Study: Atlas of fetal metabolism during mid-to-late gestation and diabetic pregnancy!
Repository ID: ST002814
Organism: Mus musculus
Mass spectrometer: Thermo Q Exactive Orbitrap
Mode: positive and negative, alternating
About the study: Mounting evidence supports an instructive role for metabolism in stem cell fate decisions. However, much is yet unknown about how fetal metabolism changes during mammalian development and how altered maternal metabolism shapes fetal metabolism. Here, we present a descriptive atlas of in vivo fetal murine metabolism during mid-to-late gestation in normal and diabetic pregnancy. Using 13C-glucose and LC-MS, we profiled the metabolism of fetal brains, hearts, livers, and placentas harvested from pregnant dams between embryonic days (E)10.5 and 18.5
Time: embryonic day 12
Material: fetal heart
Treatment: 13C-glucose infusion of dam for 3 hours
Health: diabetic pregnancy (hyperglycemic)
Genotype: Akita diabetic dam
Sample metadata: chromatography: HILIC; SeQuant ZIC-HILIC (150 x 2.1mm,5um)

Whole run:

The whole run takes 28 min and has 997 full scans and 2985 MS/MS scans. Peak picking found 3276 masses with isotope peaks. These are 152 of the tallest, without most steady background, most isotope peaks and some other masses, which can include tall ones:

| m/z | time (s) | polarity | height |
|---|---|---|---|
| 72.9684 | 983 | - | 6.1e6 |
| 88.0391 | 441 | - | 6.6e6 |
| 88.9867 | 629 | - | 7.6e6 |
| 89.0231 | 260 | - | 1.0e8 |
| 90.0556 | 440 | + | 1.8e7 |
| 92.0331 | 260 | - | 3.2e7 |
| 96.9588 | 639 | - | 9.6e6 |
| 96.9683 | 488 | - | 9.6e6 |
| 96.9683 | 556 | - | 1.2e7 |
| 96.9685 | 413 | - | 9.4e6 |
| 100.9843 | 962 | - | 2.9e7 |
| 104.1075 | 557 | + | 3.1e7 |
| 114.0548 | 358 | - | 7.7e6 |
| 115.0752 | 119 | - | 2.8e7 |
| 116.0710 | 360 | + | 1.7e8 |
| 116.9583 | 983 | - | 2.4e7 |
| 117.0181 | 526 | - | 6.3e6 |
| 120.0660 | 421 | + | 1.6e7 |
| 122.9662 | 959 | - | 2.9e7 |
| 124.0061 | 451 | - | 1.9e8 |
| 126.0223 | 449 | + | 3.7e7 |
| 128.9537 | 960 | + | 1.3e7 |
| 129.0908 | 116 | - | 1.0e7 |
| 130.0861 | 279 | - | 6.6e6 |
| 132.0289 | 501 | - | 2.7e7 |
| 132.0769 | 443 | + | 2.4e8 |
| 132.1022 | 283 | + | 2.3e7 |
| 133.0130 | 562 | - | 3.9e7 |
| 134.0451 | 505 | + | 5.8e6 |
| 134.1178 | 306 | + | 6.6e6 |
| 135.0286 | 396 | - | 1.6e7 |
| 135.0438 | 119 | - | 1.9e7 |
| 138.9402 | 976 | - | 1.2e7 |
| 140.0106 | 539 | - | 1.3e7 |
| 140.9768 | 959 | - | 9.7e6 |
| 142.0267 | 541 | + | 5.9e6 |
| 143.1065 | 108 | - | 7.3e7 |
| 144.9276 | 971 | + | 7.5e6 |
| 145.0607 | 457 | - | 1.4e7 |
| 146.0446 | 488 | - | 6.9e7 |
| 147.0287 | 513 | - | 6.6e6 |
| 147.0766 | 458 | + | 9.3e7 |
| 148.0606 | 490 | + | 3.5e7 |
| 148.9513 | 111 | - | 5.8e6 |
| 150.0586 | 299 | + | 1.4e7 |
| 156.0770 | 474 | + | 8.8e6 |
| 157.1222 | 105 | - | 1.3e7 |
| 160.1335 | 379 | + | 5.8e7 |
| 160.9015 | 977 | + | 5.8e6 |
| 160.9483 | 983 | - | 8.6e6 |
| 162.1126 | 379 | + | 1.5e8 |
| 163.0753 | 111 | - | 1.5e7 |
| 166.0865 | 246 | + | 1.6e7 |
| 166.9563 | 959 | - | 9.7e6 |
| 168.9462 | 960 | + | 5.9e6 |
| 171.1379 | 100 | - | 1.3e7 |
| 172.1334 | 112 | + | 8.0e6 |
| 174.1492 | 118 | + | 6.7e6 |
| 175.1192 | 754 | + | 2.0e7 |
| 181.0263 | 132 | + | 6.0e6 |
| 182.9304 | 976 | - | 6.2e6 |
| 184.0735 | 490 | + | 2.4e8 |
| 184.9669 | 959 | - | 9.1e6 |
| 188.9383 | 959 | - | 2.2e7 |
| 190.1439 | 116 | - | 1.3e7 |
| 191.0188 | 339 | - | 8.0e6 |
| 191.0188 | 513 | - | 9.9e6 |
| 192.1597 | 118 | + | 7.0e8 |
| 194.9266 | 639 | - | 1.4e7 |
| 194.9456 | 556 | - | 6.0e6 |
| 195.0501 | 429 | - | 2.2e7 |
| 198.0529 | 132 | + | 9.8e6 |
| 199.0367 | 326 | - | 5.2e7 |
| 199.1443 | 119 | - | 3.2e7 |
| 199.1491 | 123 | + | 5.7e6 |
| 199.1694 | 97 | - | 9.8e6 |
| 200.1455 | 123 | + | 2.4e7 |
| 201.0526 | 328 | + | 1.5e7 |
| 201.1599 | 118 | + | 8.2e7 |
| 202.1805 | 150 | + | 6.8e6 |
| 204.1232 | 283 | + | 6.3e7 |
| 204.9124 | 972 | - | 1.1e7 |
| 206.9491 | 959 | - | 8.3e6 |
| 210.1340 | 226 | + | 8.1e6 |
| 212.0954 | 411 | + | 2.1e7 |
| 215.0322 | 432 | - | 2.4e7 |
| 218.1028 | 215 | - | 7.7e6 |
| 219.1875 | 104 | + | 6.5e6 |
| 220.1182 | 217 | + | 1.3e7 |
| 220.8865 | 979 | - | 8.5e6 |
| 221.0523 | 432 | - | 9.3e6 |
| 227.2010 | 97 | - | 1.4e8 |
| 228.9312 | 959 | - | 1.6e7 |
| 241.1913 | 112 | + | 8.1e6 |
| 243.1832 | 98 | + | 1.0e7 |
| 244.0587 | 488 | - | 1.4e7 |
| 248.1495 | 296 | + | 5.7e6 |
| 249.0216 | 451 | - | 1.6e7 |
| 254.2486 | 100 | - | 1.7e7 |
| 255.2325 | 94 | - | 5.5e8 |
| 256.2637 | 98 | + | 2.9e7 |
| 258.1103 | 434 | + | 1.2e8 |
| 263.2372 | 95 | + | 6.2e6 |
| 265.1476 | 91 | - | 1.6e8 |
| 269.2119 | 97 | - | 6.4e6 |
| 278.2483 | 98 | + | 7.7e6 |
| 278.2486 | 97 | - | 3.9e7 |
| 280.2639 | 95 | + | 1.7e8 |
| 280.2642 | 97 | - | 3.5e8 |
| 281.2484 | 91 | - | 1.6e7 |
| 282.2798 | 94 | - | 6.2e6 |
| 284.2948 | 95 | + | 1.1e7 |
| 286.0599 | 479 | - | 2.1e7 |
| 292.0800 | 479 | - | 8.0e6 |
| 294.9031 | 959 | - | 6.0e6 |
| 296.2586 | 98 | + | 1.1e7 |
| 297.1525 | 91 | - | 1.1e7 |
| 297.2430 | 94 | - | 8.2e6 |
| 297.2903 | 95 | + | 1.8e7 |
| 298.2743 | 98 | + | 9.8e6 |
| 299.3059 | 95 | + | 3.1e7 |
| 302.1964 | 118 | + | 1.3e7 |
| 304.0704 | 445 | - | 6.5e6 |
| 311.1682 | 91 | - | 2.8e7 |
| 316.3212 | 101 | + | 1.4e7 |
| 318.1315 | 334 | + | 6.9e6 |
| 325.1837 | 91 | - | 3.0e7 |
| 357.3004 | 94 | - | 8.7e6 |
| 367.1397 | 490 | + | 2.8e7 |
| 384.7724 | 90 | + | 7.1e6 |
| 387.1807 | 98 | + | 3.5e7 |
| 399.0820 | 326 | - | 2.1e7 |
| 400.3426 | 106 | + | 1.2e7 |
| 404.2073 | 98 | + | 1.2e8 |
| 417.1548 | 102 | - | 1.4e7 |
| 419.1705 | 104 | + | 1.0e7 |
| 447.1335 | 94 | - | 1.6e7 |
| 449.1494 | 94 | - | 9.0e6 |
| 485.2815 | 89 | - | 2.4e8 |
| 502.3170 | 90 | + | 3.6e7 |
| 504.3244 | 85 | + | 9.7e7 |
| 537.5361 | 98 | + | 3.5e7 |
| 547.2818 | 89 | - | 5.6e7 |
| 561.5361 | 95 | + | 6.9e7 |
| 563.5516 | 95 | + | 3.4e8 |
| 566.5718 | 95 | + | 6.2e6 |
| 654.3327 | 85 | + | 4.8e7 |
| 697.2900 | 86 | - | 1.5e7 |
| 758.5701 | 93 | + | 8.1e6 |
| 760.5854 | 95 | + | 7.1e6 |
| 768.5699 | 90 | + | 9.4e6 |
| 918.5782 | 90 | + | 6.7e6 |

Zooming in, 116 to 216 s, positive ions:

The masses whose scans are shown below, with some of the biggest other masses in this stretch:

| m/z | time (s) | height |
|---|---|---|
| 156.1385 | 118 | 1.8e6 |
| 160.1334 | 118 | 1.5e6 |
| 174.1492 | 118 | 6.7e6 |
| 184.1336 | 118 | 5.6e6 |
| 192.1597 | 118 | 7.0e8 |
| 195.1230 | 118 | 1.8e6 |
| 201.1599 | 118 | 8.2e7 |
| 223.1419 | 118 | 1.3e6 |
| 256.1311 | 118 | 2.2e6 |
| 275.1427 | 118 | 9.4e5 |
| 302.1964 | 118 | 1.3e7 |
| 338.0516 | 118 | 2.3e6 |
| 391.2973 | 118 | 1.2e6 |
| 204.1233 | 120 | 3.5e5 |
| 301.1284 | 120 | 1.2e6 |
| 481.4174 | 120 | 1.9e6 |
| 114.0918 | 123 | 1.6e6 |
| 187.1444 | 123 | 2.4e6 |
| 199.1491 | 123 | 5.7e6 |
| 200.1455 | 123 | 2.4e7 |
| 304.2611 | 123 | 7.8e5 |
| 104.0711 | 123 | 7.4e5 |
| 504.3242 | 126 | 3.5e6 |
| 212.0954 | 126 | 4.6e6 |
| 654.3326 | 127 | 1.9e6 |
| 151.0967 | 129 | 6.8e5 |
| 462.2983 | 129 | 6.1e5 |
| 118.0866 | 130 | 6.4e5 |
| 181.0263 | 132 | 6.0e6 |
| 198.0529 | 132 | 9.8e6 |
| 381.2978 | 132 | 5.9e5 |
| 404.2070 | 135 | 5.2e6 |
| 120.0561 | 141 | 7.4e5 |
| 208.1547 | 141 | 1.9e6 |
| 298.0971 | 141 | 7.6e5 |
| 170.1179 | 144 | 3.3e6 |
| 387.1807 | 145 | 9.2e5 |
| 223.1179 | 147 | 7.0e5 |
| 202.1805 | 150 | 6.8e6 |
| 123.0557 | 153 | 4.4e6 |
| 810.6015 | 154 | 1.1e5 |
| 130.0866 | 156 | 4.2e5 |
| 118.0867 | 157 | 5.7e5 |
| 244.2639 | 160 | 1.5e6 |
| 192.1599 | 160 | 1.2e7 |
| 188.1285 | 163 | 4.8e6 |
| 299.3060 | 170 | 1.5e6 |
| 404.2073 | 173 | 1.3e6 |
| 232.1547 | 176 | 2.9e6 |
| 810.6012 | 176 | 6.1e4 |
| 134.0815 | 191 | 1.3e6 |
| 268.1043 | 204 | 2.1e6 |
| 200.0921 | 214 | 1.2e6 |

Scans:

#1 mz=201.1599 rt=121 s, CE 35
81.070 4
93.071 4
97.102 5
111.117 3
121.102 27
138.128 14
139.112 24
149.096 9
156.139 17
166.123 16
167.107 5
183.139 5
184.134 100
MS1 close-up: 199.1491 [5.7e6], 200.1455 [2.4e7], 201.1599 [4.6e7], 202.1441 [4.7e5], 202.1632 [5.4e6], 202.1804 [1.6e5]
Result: [M+H]+ of C10H20N2O2; best candidate, uncertain: decanediamide, NC(=O)CCCCCCCCC(N)=O. Confidence 0.63. Class: Fatty Acyls.
Peak formulas, by exact mass:
- m/z 97.102 C7H13+ (loss of C3H8N2O2)
- m/z 121.102 C9H13+
- m/z 138.128 C9H16N+ (loss of CH5NO2)
- m/z 139.112 C9H15O+ (loss of CH6N2O)
- m/z 156.139 C9H18NO+ (loss of CH3NO)
- m/z 166.123 C10H16NO+ (loss of H2O + NH3)
- m/z 184.134 C10H18NO2+ (loss of NH3)
Chance of each structure for C10H20N2O2 [M+H]+:
- decanediamide, NC(=O)CCCCCCCCC(N)=O 0.63
- 2-methylnonanediamide, CC(CCCCCCC(N)=O)C(N)=O 0.03
- none of these 0.34

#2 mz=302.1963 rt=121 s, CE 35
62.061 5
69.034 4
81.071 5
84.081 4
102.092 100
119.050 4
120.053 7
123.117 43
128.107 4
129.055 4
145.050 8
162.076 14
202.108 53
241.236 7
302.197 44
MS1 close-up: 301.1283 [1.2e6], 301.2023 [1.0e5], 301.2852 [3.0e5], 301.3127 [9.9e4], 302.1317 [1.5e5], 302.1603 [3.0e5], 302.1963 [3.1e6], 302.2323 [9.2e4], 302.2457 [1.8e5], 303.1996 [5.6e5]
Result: Tentatively CC1(C)CC(OC(=O)CCC(=O)O)CC(C)(C)N1CCO or a related isomer (C15H27NO5, [M+H]+). Confidence 0.50.
Peak formulas, by exact mass:
- m/z 62.061 C2H8NO+
- m/z 69.034 C4H5O+
- m/z 81.071 C6H9+
- m/z 102.092 C5H12NO+
- m/z 119.050 C8H7O+
- m/z 123.117 C9H15+ (loss of C6H13NO5)
- m/z 128.107 C7H14NO+ (loss of C8H14O4)
- m/z 129.055 C6H9O3+ (loss of C9H19NO2)
- m/z 145.050 C6H9O4+ (loss of C9H19NO)
- m/z 162.076 C6H12NO4+ (loss of C9H16O)
- m/z 202.108 C9H16NO4+ (loss of C6H12O)
- m/z 302.197 C15H28NO5+ precursor

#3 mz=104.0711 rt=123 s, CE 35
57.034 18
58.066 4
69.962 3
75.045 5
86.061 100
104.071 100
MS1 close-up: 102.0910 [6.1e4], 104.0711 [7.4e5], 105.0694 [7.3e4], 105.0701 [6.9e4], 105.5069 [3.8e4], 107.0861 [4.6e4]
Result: Tentatively 3-aminoisobutanoic acid, CC(CN)C(=O)O or a related isomer (C4H9NO2, [M+H]+). Confidence 0.70.
Peak formulas, by exact mass:
- m/z 57.034 C3H5O+ (loss of CH5NO)
- m/z 58.066 C3H8N+ (loss of CH2O2)
- m/z 75.045 C3H7O2+ (loss of CH3N)
- m/z 86.061 C4H8NO+ (loss of H2O)
- m/z 104.071 C4H10NO2+ precursor
Chance of each structure for C4H9NO2 [M+H]+:
- 3-aminoisobutanoic acid, CC(CN)C(=O)O 0.40
- none of these 0.60

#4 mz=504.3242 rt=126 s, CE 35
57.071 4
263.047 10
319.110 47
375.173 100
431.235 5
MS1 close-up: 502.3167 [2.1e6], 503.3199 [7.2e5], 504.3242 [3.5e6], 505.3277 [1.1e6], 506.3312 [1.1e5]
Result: [M+NH4]+ of C29H43O4P; best candidate, uncertain: CC(C)(C)c1cc2c(c(C(C)(C)C)c1)OP(=O)(O)Oc1c(cc(C(C)(C)C)cc1C(C)(C)C)C2. Confidence 0.62.
Peak formulas, by exact mass:
- m/z 263.047 C13H12O4P+
- m/z 319.110 C17H20O4P+ (loss of C12H27N)
- m/z 375.173 C21H28O4P+ (loss of C8H19N)
- m/z 431.235 C25H36O4P+ (loss of C4H11N)
Chance of each structure for C29H43O4P [M+NH4]+:
- CC(C)(C)c1cc2c(c(C(C)(C)C)c1)OP(=O)(O)Oc1c(cc(C(C)(C)C)cc1C(C)(C)C)C2 0.62
- none of these 0.38

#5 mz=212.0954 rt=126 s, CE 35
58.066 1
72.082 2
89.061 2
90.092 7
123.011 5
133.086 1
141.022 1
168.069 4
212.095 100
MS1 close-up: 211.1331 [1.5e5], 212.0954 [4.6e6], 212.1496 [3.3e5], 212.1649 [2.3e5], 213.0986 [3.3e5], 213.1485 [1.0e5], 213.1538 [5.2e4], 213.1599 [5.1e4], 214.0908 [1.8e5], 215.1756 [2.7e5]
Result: Ion formula C7H18NO4S+; adduct and structure open. Confidence 1.00. Class: Organic sulfonic acids and derivatives.
Peak formulas, by exact mass:
- m/z 58.066 C3H8N+ (loss of C4H10O4S)
- m/z 72.082 C4H10N+ (loss of C3H8O4S)
- m/z 89.061 C4H9O2+ (loss of C3H9NO2S)
- m/z 90.092 C4H12NO+ (loss of C3H6O3S)
- m/z 123.011 C3H7O3S+ (loss of C4H11NO)
- m/z 133.086 C6H13O3+ (loss of CH5NOS)
- m/z 141.022 C3H9O4S+ (loss of C4H9N)
- m/z 168.069 C5H14NO3S+ (loss of C2H4O)
- m/z 212.095 C7H18NO4S+ precursor

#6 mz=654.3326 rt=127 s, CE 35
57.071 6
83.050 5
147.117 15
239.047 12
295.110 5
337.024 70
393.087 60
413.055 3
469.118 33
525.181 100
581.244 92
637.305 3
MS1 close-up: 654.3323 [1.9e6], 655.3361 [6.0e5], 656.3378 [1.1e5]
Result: [M+NH4]+ of C33H50O8P2, probably CC(C)(C)c1ccc(OP2(=O)OCC3(CO2)COP(=O)(Oc2ccc(C(C)(C)C)cc2C(C)(C)C)OC3)c(C(C)(C)C)c1. Confidence 0.72. Class: Organic phosphoric acids and derivatives.
Peak formulas, by exact mass:
- m/z 57.071 C4H9+ (piece *C(C)(C)C)
- m/z 83.050 C5H7O+
- m/z 147.117 C11H15+
- m/z 239.047 C11H12O4P+
- m/z 337.024 C11H15O8P2+
- m/z 393.087 C15H23O8P2+
- m/z 469.118 C21H27O8P2+ (loss of C12H27N)
- m/z 525.181 C25H35O8P2+ (loss of C8H19N)
- m/z 581.244 C29H43O8P2+ (loss of C4H11N)
Chance of each structure for C33H50O8P2 [M+NH4]+:
- CC(C)(C)c1ccc(OP2(=O)OCC3(CO2)COP(=O)(Oc2ccc(C(C)(C)C)cc2C(C)(C)C)OC3)c(C(C)(C)C)c1 0.72
- none of these 0.28

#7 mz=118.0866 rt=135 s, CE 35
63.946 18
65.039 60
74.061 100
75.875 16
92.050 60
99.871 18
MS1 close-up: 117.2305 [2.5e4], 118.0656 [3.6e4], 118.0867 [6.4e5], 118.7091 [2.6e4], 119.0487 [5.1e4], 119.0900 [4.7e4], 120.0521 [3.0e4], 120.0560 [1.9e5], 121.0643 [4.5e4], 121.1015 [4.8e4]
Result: Ion formula C5H12NO2+; adduct and structure open. Confidence 1.00.
Peak formulas, by exact mass:
- m/z 65.039 C5H5+ (loss of 2 H2O + NH3)
- m/z 74.061 C3H8NO+ (loss of C2H4O)

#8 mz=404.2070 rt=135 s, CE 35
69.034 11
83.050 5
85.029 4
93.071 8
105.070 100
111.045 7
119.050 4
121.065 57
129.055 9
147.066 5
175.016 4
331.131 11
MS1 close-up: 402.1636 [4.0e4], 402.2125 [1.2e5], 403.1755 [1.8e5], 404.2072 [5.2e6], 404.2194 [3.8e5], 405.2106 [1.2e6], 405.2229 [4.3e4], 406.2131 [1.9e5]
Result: Ion C22H30NO6+, likely [M+NH4]+ of C22H26O6; structure open. Confidence 0.97.
Peak formulas, by exact mass:
- m/z 69.034 C4H5O+
- m/z 83.050 C5H7O+
- m/z 93.071 C7H9+
- m/z 105.070 C8H9+
- m/z 111.045 C6H7O2+
- m/z 119.050 C8H7O+
- m/z 121.065 C8H9O+
- m/z 129.055 C6H9O3+
- m/z 147.066 C6H11O4+
Chance of each structure for C22H26O6 [M+NH4]+:
- Cc1ccc(C2OC3COC(c4ccc(C)cc4)OC3C(C(O)CO)O2)cc1 0.47
- Cc1ccc(C2OCC(C(O)C(O)C3COC(c4ccc(C)cc4)O3)O2)cc1 0.09
- Cc1ccccc1C1OC2COC(c3ccccc3C)OC2C(C(O)CO)O1 0.04
- Cc1ccc(C2OCC(C3OC(c4ccc(C)cc4)OC3C(O)CO)O2)cc1 0.03
- none of these 0.37

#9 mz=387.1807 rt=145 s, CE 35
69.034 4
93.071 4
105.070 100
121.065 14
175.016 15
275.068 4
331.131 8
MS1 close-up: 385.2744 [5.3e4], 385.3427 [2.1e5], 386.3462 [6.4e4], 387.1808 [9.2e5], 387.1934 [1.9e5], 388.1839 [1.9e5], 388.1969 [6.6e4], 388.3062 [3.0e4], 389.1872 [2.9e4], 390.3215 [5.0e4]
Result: Ion C22H27O6+, likely [M+H]+ of C22H26O6; structure open. Confidence 0.76.
Peak formulas, by exact mass:
- m/z 69.034 C4H5O+
- m/z 93.071 C7H9+
- m/z 105.070 C8H9+
- m/z 121.065 C8H9O+
Chance of each structure for C22H26O6 [M+H]+:
- Cc1ccc(C2OC3COC(c4ccc(C)cc4)OC3C(C(O)CO)O2)cc1 0.51
- Cc1ccc(C2OCC(C(O)C(O)C3COC(c4ccc(C)cc4)O3)O2)cc1 0.05
- none of these 0.44

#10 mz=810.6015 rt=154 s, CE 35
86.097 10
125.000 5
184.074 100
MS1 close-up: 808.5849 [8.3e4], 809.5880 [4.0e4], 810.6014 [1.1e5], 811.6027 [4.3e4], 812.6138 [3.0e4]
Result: PC 38:4, C46H84NO8P, [M+H]+; phosphatidylcholine by its class-specific fragments. Only the total of carbons and double bonds is known.
Peak formulas, by exact mass:
- m/z 86.097 C5H12N+
- m/z 125.000 C2H6O4P+
- m/z 184.074 C5H15NO4P+

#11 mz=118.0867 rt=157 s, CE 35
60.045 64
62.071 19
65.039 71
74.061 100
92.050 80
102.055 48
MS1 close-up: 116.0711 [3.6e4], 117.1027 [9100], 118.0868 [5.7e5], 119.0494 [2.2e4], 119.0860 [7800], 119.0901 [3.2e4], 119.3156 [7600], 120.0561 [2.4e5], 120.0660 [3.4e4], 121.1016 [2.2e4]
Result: Ion formula C5H12NO2+; adduct and structure open. Confidence 0.98.
Peak formulas, by exact mass:
- m/z 60.045 C2H6NO+ (loss of C3H6O)
- m/z 65.039 C5H5+ (loss of 2 H2O + NH3)
- m/z 74.061 C3H8NO+ (loss of C2H4O)
- m/z 102.055 C4H8NO2+ (loss of CH4)

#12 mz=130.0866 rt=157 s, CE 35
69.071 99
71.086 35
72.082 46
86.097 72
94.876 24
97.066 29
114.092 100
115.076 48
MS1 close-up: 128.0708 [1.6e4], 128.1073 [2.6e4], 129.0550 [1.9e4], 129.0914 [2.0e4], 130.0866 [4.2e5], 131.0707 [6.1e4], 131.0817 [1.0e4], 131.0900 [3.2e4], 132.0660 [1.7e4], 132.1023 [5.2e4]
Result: Best ion formula, uncertain: C6H12NO2+. Confidence 0.88.
Peak formulas, by exact mass:
- m/z 69.071 C5H9+ (loss of CH3NO2)
- m/z 71.086 C5H11+ (loss of CHNO2)
- m/z 72.082 C4H10N+ (loss of C2H2O2)
- m/z 86.097 C5H12N+ (loss of CO2)

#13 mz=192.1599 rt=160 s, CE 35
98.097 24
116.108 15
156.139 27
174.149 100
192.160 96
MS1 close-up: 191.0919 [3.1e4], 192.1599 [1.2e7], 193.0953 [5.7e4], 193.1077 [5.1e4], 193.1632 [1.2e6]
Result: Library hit: Triisopropanolamine; C9H21NO3; [M+H]+; CC(O)CN(CC(C)O)CC(C)O. No standard was run, so an isomer is possible.
Peak formulas, by exact mass:
- m/z 98.097 C6H12N+
- m/z 116.108 C6H14NO+ (loss of C3H8O2)
- m/z 156.139 C9H18NO+ (loss of 2 H2O)
- m/z 174.149 C9H20NO2+ (loss of H2O)
- m/z 192.160 C9H22NO3+ precursor

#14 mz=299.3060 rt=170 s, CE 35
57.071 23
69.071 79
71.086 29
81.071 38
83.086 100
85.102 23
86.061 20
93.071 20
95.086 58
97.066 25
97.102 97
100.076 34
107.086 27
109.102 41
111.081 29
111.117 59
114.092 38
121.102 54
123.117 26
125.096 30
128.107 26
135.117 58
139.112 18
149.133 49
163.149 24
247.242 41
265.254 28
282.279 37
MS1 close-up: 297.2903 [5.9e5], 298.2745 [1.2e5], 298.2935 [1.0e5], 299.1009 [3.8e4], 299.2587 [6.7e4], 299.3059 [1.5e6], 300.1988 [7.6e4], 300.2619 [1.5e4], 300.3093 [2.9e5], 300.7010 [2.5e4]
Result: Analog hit: FA 18:1 amide | [M+H]+ | delta +17.0265 | +H3N. Ion formula C18H39N2O+. Suggests ammonia added, most simply the ammonium adduct of the same compound.
Peak formulas, by exact mass:
- m/z 57.071 C4H9+
- m/z 69.071 C5H9+
- m/z 71.086 C5H11+
- m/z 81.071 C6H9+
- m/z 83.086 C6H11+
- m/z 85.102 C6H13+
- m/z 86.061 C4H8NO+
- m/z 93.071 C7H9+
- m/z 95.086 C7H11+
- m/z 97.066 C6H9O+
- m/z 97.102 C7H13+
- m/z 100.076 C5H10NO+ (loss of C13H29N)
- m/z 107.086 C8H11+
- m/z 109.102 C8H13+
- m/z 111.081 C7H11O+
- m/z 111.117 C8H15+ (loss of C10H24N2O)
- m/z 114.092 C6H12NO+ (loss of C12H27N)
- m/z 121.102 C9H13+
- m/z 123.117 C9H15+
- m/z 125.096 C8H13O+
- m/z 128.107 C7H14NO+ (loss of C11H25N)
- m/z 135.117 C10H15+
- m/z 139.112 C9H15O+
- m/z 149.133 C11H17+
- m/z 163.149 C12H19+
- m/z 282.279 C18H36NO+ (loss of NH3)

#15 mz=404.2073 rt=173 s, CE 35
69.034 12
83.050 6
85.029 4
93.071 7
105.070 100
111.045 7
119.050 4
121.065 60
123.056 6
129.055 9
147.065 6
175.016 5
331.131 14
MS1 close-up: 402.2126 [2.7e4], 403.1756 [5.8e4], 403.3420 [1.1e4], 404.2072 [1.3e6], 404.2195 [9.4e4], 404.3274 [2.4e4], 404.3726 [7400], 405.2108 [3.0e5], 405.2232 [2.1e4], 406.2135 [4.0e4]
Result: Ion formula C22H30NO6+; adduct and structure open. Confidence 1.00.
Peak formulas, by exact mass:
- m/z 69.034 C4H5O+
- m/z 83.050 C5H7O+
- m/z 93.071 C7H9+
- m/z 105.070 C8H9+
- m/z 111.045 C6H7O2+
- m/z 119.050 C8H7O+
- m/z 121.065 C8H9O+
- m/z 129.055 C6H9O3+
- m/z 147.065 C6H11O4+

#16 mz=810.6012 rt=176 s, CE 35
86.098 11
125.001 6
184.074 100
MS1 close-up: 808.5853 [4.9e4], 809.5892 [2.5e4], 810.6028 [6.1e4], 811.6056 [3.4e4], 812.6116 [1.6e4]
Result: phosphatidylcholine; PC 38:4; C46H84NO8P; [M+H]+.
Peak formulas, by exact mass:
- m/z 86.098 C5H12N+
- m/z 125.001 C2H6O4P+
- m/z 184.074 C5H15NO4P+

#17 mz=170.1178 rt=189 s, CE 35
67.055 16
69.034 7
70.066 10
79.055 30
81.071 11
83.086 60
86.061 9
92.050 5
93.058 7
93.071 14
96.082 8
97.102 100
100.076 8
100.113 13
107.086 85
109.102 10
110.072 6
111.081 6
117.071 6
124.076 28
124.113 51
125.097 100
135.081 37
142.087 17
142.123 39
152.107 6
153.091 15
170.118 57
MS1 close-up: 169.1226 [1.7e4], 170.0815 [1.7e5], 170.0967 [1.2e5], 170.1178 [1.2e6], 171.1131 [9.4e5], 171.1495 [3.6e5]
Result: Ion formula C9H16NO2+; adduct and structure open. Confidence 1.00.
Peak formulas, by exact mass:
- m/z 67.055 C5H7+ (loss of C4H9NO2)
- m/z 69.034 C4H5O+ (loss of C5H11NO)
- m/z 70.066 C4H8N+ (loss of C5H8O2)
- m/z 79.055 C6H7+ (loss of C3H9NO2)
- m/z 81.071 C6H9+ (loss of C3H7NO2)
- m/z 83.086 C6H11+ (loss of C3H5NO2)
- m/z 86.061 C4H8NO+ (loss of C5H8O)
- m/z 92.050 C6H6N+
- m/z 93.071 C7H9+ (loss of C2H7NO2)
- m/z 96.082 C6H10N+ (loss of C3H6O2)
- m/z 97.102 C7H13+ (loss of C2H3NO2)
- m/z 100.076 C5H10NO+ (loss of C4H6O)
- m/z 100.113 C6H14N+ (loss of C3H2O2)
- m/z 107.086 C8H11+ (loss of CH5NO2)
- m/z 109.102 C8H13+ (loss of CH3NO2)
- m/z 111.081 C7H11O+ (loss of C2H5NO)
- m/z 117.071 C9H9+ (loss of 2 H2O + NH3)
- m/z 124.076 C7H10NO+ (loss of C2H6O)
- m/z 124.113 C8H14N+ (loss of CH2O2)
- m/z 125.097 C8H13O+ (loss of CH3NO)
- m/z 135.081 C9H11O+ (loss of H2O + NH3)
- m/z 142.087 C7H12NO2+ (loss of C2H4)
- m/z 142.123 C8H16NO+ (loss of CO)
- m/z 152.107 C9H14NO+ (loss of H2O)
- m/z 153.091 C9H13O2+ (loss of NH3)
- m/z 170.118 C9H16NO2+ precursor

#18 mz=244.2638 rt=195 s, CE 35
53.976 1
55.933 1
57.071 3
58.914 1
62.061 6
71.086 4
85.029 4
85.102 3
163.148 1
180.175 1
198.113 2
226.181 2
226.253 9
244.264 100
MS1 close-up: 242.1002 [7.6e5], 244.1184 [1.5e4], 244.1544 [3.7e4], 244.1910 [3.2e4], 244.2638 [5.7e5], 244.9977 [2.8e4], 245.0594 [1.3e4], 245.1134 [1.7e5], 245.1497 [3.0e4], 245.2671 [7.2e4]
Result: Ion C15H34NO+, likely [M+H]+ of C15H33NO; structure open. Confidence 0.90. Class: Organonitrogen compounds.
Peak formulas, by exact mass:
- m/z 57.071 C4H9+ (loss of C11H25NO)
- m/z 62.061 C2H8NO+ (loss of C13H26)
- m/z 71.086 C5H11+ (loss of C10H23NO)
- m/z 85.102 C6H13+ (loss of C9H21NO)
- m/z 226.253 C15H32N+ (loss of H2O)
- m/z 244.264 C15H34NO+ precursor
Chance of each structure for C15H33NO [M+H]+:
- 2-(tridecan-2-ylamino)ethanol, CCCCCCCCCCCC(C)NCCO 0.44
- 1-(tridecan-2-ylamino)ethanol, CCCCCCCCCCCC(C)NC(C)O 0.07
- none of these 0.49

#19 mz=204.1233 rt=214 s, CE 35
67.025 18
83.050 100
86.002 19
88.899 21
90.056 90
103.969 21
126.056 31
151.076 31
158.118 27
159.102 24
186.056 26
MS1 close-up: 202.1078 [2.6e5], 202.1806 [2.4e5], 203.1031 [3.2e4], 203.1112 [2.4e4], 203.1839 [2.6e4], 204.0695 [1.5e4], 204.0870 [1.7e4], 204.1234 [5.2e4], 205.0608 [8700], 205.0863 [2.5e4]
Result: Ion formula C9H18NO4+; adduct and structure open. Confidence 0.97.
Peak formulas, by exact mass:
- m/z 83.050 C5H7O+ (loss of C4H11NO3)
- m/z 90.056 C3H8NO2+ (loss of C6H10O2)
- m/z 126.056 C6H8NO2+
- m/z 151.076 C9H11O2+ (loss of 2 H2O + NH3)
- m/z 158.118 C8H16NO2+ (loss of CH2O2)
- m/z 159.102 C8H15O3+ (loss of CH3NO)

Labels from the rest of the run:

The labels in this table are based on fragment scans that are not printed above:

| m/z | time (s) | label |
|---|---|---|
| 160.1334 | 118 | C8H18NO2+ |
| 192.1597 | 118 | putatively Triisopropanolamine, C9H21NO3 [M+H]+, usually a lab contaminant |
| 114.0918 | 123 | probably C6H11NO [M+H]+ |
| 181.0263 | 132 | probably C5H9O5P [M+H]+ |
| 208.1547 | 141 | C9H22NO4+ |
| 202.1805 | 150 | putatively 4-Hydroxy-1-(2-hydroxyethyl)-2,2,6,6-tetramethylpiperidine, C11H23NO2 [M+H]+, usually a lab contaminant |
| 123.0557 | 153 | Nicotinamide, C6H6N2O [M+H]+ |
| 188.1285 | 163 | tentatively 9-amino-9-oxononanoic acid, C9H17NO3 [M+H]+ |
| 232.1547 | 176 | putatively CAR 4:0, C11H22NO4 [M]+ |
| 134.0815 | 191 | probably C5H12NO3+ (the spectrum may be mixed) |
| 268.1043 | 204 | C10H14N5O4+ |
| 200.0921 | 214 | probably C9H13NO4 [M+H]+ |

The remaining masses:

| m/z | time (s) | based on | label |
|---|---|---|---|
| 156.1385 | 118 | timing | probably [M+H-2H2O]+ of the molecule that gives 192.1597 (putatively Triisopropanolamine), usually a lab contaminant |
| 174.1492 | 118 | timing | probably [M+H-H2O]+ of the molecule that gives 192.1597 (putatively Triisopropanolamine), usually a lab contaminant |
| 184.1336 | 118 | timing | probably [M+H-NH3]+ of the molecule that gives 201.1599 (tentatively decanediamide) |
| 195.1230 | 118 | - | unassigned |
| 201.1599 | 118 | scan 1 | tentatively decanediamide, C10H20N2O2 [M+H]+ |
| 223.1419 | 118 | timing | probably [M+Na]+ of the molecule that gives 201.1599 (tentatively decanediamide) |
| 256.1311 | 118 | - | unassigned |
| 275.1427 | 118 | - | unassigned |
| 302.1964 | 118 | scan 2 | tentatively CC1(C)CC(OC(=O)CCC(=O)O)CC(C)(C)N1CCO or an isomer, C15H27NO5 [M+H]+, usually a lab contaminant |
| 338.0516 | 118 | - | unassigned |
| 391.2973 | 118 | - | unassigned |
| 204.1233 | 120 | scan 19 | C9H18NO4+ |
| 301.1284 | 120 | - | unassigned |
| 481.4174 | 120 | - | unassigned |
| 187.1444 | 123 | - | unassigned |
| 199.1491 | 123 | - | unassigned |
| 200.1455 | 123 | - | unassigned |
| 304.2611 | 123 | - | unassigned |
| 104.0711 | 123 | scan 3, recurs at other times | tentatively 3-aminoisobutanoic acid or an isomer, C4H9NO2 [M+H]+ (perhaps background, or a peak's tail) |
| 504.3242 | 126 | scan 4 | tentatively CC(C)(C)c1cc2c(c(C(C)(C)C)c1)OP(=O)(O)Oc1c(cc(C(C)(C)C)cc1C(C)(C)C)C2, C29H43O4P [M+NH4]+, usually a lab contaminant |
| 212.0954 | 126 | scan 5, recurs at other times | C7H18NO4S+ (perhaps background, or a peak's tail) |
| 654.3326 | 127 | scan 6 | likely CC(C)(C)c1ccc(OP2(=O)OCC3(CO2)COP(=O)(Oc2ccc(C(C)(C)C)cc2C(C)(C)C)OC3)c(C(C)(C)C)c1, C33H50O8P2 [M+NH4]+, usually a lab contaminant |
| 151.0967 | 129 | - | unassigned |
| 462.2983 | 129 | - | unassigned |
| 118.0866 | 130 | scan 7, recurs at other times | C5H12NO2+ (perhaps background, or a peak's tail) |
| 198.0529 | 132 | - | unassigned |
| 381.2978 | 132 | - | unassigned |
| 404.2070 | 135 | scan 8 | probably C22H26O6 [M+NH4]+ |
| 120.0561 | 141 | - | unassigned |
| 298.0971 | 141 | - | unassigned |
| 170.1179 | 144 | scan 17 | C9H16NO2+ |
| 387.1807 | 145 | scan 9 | probably C22H26O6 [M+H]+ |
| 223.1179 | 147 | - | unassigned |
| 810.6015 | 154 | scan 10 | PC 38:4, C46H84NO8P [M+H]+ |
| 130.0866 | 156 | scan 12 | tentatively C6H12NO2+ |
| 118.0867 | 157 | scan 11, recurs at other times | C5H12NO2+ (perhaps background, or a peak's tail) |
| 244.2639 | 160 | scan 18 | probably C15H33NO [M+H]+ |
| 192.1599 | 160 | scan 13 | putatively Triisopropanolamine, C9H21NO3 [M+H]+, usually a lab contaminant |
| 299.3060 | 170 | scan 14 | C18H39N2O+ |
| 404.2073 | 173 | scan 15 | C22H30NO6+ |
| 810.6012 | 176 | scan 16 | PC 38:4, C46H84NO8P [M+H]+ |

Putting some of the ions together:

- At 118 s, 3 masses probably come from one molecule, putatively Triisopropanolamine (C9H21NO3), usually a lab contaminant: 192.1597 [M+H]+, 174.1492 [M+H-H2O]+ and 156.1385 [M+H-2H2O]+.
- At 118 s, 3 masses probably come from one molecule, tentatively decanediamide (C10H20N2O2): 201.1599 [M+H]+, 223.1419 [M+Na]+ and 184.1336 [M+H-NH3]+.